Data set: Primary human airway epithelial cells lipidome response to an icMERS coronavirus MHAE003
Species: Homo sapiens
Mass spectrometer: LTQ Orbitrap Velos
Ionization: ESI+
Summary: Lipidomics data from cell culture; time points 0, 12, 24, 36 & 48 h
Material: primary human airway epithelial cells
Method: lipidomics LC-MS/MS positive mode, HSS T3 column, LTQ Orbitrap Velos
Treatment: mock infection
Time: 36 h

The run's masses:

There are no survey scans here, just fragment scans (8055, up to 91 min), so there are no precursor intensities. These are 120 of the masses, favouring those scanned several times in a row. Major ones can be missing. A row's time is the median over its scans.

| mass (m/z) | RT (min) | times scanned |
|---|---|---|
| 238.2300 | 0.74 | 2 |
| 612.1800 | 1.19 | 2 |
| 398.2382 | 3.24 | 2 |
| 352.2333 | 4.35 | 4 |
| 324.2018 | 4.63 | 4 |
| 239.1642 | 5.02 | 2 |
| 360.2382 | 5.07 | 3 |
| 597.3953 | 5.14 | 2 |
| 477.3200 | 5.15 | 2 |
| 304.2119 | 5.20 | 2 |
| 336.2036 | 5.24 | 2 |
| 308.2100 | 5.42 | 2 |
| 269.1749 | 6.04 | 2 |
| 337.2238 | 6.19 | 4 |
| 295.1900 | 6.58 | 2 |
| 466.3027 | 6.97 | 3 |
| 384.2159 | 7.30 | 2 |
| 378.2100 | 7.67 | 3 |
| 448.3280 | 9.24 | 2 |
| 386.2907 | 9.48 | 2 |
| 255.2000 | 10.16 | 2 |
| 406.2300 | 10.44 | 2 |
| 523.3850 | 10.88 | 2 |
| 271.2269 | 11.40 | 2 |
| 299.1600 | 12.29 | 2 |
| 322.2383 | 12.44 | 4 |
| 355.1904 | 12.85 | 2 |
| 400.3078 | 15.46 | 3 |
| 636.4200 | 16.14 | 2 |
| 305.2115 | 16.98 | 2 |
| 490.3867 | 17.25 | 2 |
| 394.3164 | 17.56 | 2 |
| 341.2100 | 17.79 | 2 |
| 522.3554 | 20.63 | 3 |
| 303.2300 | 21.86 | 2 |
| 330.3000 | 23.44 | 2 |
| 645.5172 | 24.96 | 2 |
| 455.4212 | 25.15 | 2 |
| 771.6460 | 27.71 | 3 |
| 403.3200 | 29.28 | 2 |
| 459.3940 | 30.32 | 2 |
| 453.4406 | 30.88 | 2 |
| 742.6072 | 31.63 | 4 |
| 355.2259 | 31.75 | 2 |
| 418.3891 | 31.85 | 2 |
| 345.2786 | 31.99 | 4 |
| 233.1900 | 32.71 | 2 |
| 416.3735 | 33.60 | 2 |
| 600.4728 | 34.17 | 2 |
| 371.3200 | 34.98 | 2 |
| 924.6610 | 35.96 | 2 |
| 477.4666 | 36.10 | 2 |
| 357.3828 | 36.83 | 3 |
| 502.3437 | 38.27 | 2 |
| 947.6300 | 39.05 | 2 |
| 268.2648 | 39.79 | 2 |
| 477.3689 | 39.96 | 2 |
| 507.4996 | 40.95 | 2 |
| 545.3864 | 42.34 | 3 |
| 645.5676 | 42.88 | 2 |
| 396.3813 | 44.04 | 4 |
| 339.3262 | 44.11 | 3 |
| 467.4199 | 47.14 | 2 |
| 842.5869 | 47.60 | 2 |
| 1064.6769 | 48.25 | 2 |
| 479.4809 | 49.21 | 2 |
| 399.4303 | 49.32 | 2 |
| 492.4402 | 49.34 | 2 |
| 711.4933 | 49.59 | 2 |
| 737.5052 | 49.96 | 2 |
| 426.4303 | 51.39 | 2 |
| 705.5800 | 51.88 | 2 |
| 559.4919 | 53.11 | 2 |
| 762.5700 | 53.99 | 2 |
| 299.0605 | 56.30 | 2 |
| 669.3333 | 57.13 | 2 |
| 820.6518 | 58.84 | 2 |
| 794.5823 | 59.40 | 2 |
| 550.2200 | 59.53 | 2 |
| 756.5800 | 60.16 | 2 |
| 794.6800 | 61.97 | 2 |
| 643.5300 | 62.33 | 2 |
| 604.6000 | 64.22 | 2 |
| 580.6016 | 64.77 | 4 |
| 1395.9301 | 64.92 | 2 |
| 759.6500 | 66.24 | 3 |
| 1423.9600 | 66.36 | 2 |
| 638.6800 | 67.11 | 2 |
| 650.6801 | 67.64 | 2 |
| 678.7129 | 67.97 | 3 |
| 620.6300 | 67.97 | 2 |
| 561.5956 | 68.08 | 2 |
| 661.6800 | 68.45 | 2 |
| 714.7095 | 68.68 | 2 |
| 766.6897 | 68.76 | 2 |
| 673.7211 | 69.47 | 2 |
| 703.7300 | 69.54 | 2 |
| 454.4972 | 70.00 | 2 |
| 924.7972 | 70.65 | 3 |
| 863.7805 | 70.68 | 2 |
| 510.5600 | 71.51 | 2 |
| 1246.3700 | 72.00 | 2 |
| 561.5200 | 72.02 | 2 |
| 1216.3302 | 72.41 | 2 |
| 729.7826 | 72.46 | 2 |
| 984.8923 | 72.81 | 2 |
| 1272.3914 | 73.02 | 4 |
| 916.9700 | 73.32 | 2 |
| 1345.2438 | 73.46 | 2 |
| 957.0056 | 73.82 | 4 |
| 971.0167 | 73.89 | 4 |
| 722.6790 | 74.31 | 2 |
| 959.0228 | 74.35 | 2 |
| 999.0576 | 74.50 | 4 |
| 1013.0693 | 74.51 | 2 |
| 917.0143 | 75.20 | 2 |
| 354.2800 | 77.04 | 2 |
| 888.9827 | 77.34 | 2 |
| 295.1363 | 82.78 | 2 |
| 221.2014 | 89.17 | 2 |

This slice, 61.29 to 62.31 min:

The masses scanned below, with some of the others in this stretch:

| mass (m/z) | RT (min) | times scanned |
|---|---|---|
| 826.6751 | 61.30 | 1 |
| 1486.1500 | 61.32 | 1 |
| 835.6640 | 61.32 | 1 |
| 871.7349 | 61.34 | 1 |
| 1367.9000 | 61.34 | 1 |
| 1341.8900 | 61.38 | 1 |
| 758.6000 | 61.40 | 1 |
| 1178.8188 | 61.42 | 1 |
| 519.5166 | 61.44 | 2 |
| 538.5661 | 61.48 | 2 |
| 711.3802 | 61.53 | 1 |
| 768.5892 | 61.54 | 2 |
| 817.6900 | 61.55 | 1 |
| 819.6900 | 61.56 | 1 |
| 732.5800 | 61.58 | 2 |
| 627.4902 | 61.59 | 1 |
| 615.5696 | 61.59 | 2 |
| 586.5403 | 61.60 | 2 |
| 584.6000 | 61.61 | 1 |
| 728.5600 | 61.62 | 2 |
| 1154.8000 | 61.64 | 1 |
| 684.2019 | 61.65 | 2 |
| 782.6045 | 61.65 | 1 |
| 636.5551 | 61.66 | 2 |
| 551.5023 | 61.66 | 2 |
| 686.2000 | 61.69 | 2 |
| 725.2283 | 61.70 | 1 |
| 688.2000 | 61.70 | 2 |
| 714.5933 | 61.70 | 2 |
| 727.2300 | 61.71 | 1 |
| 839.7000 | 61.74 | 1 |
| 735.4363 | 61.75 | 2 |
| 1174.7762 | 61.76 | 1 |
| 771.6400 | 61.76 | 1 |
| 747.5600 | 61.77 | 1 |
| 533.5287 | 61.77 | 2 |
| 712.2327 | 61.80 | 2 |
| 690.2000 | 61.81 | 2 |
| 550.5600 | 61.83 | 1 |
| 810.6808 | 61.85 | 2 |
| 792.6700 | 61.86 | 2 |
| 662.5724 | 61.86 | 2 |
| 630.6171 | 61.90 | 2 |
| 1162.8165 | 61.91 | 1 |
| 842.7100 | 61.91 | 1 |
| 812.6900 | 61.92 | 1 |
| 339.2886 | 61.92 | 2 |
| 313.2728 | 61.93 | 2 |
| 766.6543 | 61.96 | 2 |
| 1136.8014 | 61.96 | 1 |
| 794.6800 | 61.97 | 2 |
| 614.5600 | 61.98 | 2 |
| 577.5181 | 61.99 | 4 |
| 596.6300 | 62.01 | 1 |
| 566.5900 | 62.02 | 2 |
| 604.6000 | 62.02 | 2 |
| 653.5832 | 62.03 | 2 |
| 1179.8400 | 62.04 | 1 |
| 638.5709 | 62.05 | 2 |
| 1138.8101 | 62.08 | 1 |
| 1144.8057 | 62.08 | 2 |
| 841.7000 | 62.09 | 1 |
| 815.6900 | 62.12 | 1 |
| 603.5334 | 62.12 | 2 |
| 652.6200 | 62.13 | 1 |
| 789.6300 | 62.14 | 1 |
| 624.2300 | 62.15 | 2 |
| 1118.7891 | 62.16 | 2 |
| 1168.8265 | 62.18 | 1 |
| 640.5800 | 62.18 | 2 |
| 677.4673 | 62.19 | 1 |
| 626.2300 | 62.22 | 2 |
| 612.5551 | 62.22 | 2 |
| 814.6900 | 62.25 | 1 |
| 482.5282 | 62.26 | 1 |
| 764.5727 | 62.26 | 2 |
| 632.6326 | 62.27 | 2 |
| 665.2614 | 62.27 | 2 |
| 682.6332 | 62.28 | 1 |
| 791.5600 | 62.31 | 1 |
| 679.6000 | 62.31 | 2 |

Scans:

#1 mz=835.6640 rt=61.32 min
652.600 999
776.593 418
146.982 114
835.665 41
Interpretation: Lipid SM 42:2;O2 (C47H93N2O6P, [M+Na]+); chains and positions are not fixed. Confidence 0.95.
Annotated peaks:
  146.982 = C2H5NaO4P+
  776.593 = C44H84NNaO6P+
  835.665 = C47H93N2NaO6P+ precursor

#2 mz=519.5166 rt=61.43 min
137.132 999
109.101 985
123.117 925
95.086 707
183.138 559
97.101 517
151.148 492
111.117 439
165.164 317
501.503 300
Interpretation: C35H67O2+; most likely C35H66O2 as [M+H]+. No structure assigned. Confidence 0.81.
Annotated peaks:
  95.086 = C7H11+
  97.101 = C7H13+
  109.101 = C8H13+
  111.117 = C8H15+
  123.117 = C9H15+
  137.132 = C10H17+
  151.148 = C11H19+
  165.164 = C12H21+
  183.138 = C11H19O2+
  501.503 = C35H65O+
Candidates for C35H66O2 [M+H]+, with the chance of each:
  CCCCCCCCCCCCCCCCCCCCCCCCCCCCCCC1=CC(C)OC1=O (in silico) 0.12
  something else 0.88

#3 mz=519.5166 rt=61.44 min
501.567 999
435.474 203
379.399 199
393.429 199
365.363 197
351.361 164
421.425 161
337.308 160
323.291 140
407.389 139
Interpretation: Best ion formula, uncertain: C35H67O2+. This scan alone may not settle the call. Much of the strong signal is not assigned to this ion.

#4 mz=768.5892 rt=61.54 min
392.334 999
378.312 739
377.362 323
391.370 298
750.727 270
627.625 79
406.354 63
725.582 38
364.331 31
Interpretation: Composition C44H83NO7P+; not identified further. This scan alone may not settle the call.

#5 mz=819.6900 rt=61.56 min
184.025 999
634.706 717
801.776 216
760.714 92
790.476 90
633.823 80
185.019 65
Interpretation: Best ion formula, uncertain: C46H96N2O7P+. This scan alone may not settle the call.

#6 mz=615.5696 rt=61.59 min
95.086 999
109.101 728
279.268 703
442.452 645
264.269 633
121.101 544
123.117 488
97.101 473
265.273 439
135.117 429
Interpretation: Best ion formula, uncertain: C41H75O3+. Confidence 0.51.
Annotated peaks:
  95.086 = C7H11+
  97.101 = C7H13+
  109.101 = C8H13+
  121.101 = C9H13+
  123.117 = C9H15+
  135.117 = C10H15+
  279.268 = C19H35O+
  442.452 = C32H58+•
Candidates for C41H74O3 [M+H]+, with the chance of each:
  CCCCCC=CCC=CCCCCCCCCC1(CCCCCCCCC=CCC=CCCCCC)OCC(CCO)O1 0.38
  something else 0.62

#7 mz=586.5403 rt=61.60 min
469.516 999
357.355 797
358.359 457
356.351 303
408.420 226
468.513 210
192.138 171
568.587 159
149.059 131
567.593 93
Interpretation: Best ion formula, uncertain: C35H72NO5+.

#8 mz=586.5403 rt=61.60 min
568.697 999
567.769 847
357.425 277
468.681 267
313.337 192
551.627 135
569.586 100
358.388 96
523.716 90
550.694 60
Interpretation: Best ion formula, uncertain: C35H72NO5+. This scan alone may not settle the call. Much of the strong signal is not assigned to this ion.

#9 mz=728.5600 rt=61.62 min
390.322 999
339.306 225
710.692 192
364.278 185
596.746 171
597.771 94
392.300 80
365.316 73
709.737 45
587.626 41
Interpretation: Best ion formula, uncertain: C41H79NO7P+. This scan alone may not settle the call.

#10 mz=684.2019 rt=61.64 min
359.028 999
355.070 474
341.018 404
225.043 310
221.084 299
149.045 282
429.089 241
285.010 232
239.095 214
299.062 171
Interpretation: Reads as siloxane background ion. Confidence 0.95.

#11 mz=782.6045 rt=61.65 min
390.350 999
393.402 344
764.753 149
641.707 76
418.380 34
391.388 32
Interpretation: Likely the lipid PE 40:2 (C45H86NO8P, [M+H-H2O]+). This scan alone may not settle the call. Confidence 0.71.

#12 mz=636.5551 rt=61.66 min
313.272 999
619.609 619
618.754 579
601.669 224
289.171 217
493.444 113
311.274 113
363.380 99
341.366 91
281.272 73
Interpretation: Best ion formula, uncertain: C39H74NO5+.

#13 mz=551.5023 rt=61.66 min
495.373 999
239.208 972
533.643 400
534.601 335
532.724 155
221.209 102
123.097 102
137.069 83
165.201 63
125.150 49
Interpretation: Composition C35H67O4+; not identified further. This scan alone may not settle the call.

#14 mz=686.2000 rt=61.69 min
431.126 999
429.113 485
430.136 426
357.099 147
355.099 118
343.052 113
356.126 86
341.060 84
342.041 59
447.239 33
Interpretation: Reads as siloxane background ion. This scan alone may not settle the call. Confidence 0.93.

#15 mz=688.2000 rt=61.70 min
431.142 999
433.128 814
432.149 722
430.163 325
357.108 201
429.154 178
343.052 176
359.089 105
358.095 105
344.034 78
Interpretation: Ranked ion formulas (unconfirmed): C36H34NO13+, score 0.13.

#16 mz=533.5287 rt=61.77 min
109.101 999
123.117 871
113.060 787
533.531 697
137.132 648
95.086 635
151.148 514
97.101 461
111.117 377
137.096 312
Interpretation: C36H69O2+; most likely C36H68O2 as [M+H]+. No structure assigned. Confidence 0.89.
Annotated peaks:
  95.086 = C7H11+
  97.101 = C7H13+
  109.101 = C8H13+
  111.117 = C8H15+
  113.060 = C6H9O2+
  123.117 = C9H15+
  137.096 = C9H13O+
  137.132 = C10H17+
  151.148 = C11H19+
  533.531 = C36H69O2+ precursor

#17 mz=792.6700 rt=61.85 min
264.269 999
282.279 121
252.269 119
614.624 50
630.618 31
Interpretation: Likely the lipid HexCer 42:2;O2 (C48H91NO8, [M+H-H2O]+). Confidence 0.82.
Annotated peaks:
  252.269 = C17H34N+
  264.269 = C18H34N+
  282.279 = C18H36NO+
  614.624 = C42H80NO+

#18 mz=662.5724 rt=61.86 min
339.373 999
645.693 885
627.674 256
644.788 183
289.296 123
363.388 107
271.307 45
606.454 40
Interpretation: Composition C41H76NO5+; not identified further. This scan alone may not settle the call. Much of the strong signal is not assigned to this ion.

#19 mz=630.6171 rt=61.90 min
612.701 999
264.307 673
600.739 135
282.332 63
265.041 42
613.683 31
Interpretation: Reads as inorganic or metal-containing ion. Confidence 0.80.

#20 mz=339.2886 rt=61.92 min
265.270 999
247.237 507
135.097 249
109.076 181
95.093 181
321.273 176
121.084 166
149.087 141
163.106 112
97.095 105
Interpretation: Composition C21H39O3+; not identified further. This scan alone may not settle the call. Much of the strong signal is not assigned to this ion.

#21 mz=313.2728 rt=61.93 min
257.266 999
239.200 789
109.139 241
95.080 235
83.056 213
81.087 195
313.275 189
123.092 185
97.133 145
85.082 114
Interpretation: Composition C19H37O3+; not identified further. This scan alone may not settle the call. Much of the strong signal is not assigned to this ion.

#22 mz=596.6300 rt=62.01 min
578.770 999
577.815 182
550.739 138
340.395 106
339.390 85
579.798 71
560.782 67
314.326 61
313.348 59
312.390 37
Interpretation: Reads as inorganic or metal-containing ion. This scan alone may not settle the call. Confidence 0.78.

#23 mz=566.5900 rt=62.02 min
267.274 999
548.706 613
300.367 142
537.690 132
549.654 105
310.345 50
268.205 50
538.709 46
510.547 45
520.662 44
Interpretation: Best ion formula, uncertain: C37H76NO2+. This scan alone may not settle the call.

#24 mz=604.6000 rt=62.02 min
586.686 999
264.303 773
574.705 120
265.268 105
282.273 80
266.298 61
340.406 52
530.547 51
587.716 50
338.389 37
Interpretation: Composition C40H78NO2+; not identified further. This scan alone may not settle the call. Much of the strong signal is not assigned to this ion.

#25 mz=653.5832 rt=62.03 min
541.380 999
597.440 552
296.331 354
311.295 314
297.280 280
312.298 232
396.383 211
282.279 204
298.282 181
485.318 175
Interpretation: Not annotated.

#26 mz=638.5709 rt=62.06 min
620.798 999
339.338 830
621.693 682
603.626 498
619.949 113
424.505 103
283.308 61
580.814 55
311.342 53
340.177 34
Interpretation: Composition C39H76NO5+; not identified further. This scan alone may not settle the call. Much of the strong signal is not assigned to this ion.

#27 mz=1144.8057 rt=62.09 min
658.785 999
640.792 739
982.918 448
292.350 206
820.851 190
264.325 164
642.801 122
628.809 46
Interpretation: Best ion formula, uncertain: C62H114NO17+. This scan alone may not settle the call.

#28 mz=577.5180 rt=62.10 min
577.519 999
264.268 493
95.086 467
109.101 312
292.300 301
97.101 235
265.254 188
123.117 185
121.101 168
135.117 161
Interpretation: Composition C37H69O4+; not identified further. Confidence 1.00. Class: Glycerolipids.
Annotated peaks:
  95.086 = C7H11+
  97.101 = C7H13+
  109.101 = C8H13+
  121.101 = C9H13+
  123.117 = C9H15+
  135.117 = C10H15+
  577.519 = C37H69O4+ precursor

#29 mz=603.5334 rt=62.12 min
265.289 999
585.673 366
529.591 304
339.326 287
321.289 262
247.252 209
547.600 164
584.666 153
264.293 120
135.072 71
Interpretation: Best ion formula, uncertain: C39H71O4+.

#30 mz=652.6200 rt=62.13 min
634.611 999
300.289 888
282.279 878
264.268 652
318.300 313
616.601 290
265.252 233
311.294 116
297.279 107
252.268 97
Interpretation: A weak lead: Cer 41:1;O3, C41H81NO4, [M+H]+. Confidence 0.54.
Annotated peaks:
  252.268 = C17H34N+
  264.268 = C18H34N+
  265.252 = C18H33O+
  282.279 = C18H36NO+
  297.279 = C19H37O2+
  300.289 = C18H38NO2+
  311.294 = C20H39O2+
  318.300 = C18H40NO3+
  616.601 = C41H78NO2+
  634.611 = C41H80NO3+

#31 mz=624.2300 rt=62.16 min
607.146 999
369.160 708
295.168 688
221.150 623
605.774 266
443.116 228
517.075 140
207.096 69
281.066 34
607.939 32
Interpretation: Reads as siloxane background ion. This scan alone may not settle the call. Confidence 0.93.

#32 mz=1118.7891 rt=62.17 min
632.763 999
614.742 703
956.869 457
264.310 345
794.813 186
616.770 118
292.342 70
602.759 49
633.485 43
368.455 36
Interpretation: Composition C60H112NO17+; not identified further. This scan alone may not settle the call. Much of the strong signal is not assigned to this ion.

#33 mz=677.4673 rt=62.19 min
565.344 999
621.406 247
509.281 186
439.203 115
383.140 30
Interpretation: Best ion formula, uncertain: C43H66O4P+. Confidence 0.52.
Annotated peaks:
  439.203 = C26H32O4P+
  509.281 = C31H42O4P+
  565.344 = C35H50O4P+
  621.406 = C39H58O4P+

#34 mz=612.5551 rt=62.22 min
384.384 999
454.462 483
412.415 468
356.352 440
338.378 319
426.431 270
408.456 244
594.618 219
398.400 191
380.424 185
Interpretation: Best ion formula, uncertain: C37H74NO5+. Confidence 0.77.
Annotated peaks:
  338.378 = C23H48N+
  356.352 = C22H46NO2+
  380.424 = C26H54N+
  384.384 = C24H50NO2+
  398.400 = C25H52NO2+
  408.456 = C28H58N+
  412.415 = C26H54NO2+
  426.431 = C27H56NO2+
  454.462 = C29H60NO2+

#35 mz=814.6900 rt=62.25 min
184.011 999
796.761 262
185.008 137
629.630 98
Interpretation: Best ion formula, uncertain: C51H92NO6+. Much of the strong signal is not assigned to this ion.

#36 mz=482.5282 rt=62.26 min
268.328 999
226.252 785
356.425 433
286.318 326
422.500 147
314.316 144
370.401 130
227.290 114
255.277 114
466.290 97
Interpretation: Composition C32H68NO+; not identified further. This scan alone may not settle the call.

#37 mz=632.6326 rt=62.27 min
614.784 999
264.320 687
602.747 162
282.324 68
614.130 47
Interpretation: Composition C42H82NO2+; not identified further. This scan alone may not settle the call. Much of the strong signal is not assigned to this ion.

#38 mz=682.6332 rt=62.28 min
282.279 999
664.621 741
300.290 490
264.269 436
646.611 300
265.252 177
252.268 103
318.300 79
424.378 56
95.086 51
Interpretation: A weak lead: Cer 42:1;O4, C42H83NO5, [M+H]+. Confidence 0.55.
Annotated peaks:
  95.086 = C7H11+
  252.268 = C17H34N+
  264.269 = C18H34N+
  265.252 = C18H33O+
  282.279 = C18H36NO+
  300.290 = C18H38NO2+
  318.300 = C18H40NO3+
  424.378 = C26H50NO3+
  646.611 = C42H80NO3+
  664.621 = C42H82NO4+

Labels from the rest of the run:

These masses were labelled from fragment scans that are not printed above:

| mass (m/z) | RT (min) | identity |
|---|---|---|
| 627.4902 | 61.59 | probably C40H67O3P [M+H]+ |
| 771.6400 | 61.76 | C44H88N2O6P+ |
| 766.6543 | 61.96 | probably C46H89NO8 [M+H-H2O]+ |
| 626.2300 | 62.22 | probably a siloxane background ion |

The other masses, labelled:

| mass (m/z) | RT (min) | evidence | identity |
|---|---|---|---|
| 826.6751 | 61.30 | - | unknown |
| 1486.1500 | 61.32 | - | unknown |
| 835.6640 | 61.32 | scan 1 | SM 42:2;O2, C47H93N2O6P [M+Na]+ |
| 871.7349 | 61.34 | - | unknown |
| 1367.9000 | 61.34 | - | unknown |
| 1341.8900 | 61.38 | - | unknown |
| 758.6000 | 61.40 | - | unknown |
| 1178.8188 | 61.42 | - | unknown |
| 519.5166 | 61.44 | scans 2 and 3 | probably C35H66O2 [M+H]+ |
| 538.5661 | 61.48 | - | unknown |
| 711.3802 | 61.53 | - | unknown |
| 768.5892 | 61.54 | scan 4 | probably C44H83NO7P+ |
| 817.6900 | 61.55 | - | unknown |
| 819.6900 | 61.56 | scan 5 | tentatively C46H96N2O7P+ |
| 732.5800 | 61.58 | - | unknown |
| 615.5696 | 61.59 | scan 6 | tentatively C41H75O3+ |
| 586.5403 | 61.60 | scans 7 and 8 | tentatively C35H72NO5+ |
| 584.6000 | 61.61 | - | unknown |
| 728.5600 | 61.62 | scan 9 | tentatively C41H79NO7P+ |
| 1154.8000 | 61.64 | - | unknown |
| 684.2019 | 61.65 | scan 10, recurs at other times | probably a siloxane background ion (perhaps background, or a peak's tail) |
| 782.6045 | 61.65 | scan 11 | likely PE 40:2, C45H86NO8P [M+H-H2O]+ |
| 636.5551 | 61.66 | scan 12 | tentatively C39H74NO5+ |
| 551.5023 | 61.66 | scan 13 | probably C35H67O4+ |
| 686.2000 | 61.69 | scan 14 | probably a siloxane background ion |
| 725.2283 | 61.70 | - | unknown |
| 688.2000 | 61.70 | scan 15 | unknown |
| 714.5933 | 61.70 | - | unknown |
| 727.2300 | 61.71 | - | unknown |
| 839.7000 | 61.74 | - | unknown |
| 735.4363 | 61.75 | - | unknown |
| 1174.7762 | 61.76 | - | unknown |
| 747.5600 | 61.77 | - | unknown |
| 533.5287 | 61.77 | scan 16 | probably C36H68O2 [M+H]+ |
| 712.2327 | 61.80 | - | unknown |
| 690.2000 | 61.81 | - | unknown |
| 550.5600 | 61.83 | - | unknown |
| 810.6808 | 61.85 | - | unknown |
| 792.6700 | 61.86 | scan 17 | likely HexCer 42:2;O2, C48H91NO8 [M+H-H2O]+ |
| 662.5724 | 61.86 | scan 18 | probably C41H76NO5+ (the spectrum may be mixed) |
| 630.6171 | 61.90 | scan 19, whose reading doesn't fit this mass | unknown |
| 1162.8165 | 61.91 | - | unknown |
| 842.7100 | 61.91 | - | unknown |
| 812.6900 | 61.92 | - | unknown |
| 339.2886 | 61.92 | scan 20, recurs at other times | probably C21H39O3+ (the spectrum may be mixed) (perhaps background, or a peak's tail) |
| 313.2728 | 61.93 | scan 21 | probably C19H37O3+ (the spectrum may be mixed) |
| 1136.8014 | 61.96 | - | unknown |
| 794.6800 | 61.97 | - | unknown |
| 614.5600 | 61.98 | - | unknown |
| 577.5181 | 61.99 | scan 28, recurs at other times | C37H69O4+ (perhaps background, or a peak's tail) |
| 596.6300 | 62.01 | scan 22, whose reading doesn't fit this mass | unknown |
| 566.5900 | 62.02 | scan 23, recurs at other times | tentatively C37H76NO2+ (perhaps background, or a peak's tail) |
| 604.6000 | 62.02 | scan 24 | probably C40H78NO2+ (the spectrum may be mixed) |
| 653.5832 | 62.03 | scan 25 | unknown |
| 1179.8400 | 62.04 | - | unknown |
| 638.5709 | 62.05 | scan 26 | probably C39H76NO5+ (the spectrum may be mixed) |
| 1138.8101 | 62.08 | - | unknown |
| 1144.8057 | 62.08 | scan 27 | tentatively C62H114NO17+ |
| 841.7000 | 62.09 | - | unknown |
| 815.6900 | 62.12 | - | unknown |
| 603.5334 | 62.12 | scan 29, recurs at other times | tentatively C39H71O4+ (perhaps background, or a peak's tail) |
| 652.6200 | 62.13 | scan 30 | tentatively Cer 41:1;O3, C41H81NO4 [M+H]+ |
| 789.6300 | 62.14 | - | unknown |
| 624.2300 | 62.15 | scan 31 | probably a siloxane background ion |
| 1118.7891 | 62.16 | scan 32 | probably C60H112NO17+ (the spectrum may be mixed) |
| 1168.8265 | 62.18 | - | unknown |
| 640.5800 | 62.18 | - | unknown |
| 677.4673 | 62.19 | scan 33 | tentatively C43H66O4P+ |
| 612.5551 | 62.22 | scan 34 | tentatively C37H74NO5+ |
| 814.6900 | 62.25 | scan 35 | tentatively C51H92NO6+ (the spectrum may be mixed) |
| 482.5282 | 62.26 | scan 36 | probably C32H68NO+ |
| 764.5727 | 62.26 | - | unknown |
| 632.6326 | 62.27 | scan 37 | probably C42H82NO2+ (the spectrum may be mixed) |
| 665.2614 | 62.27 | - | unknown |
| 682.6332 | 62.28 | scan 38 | tentatively Cer 42:1;O4, C42H83NO5 [M+H]+ |
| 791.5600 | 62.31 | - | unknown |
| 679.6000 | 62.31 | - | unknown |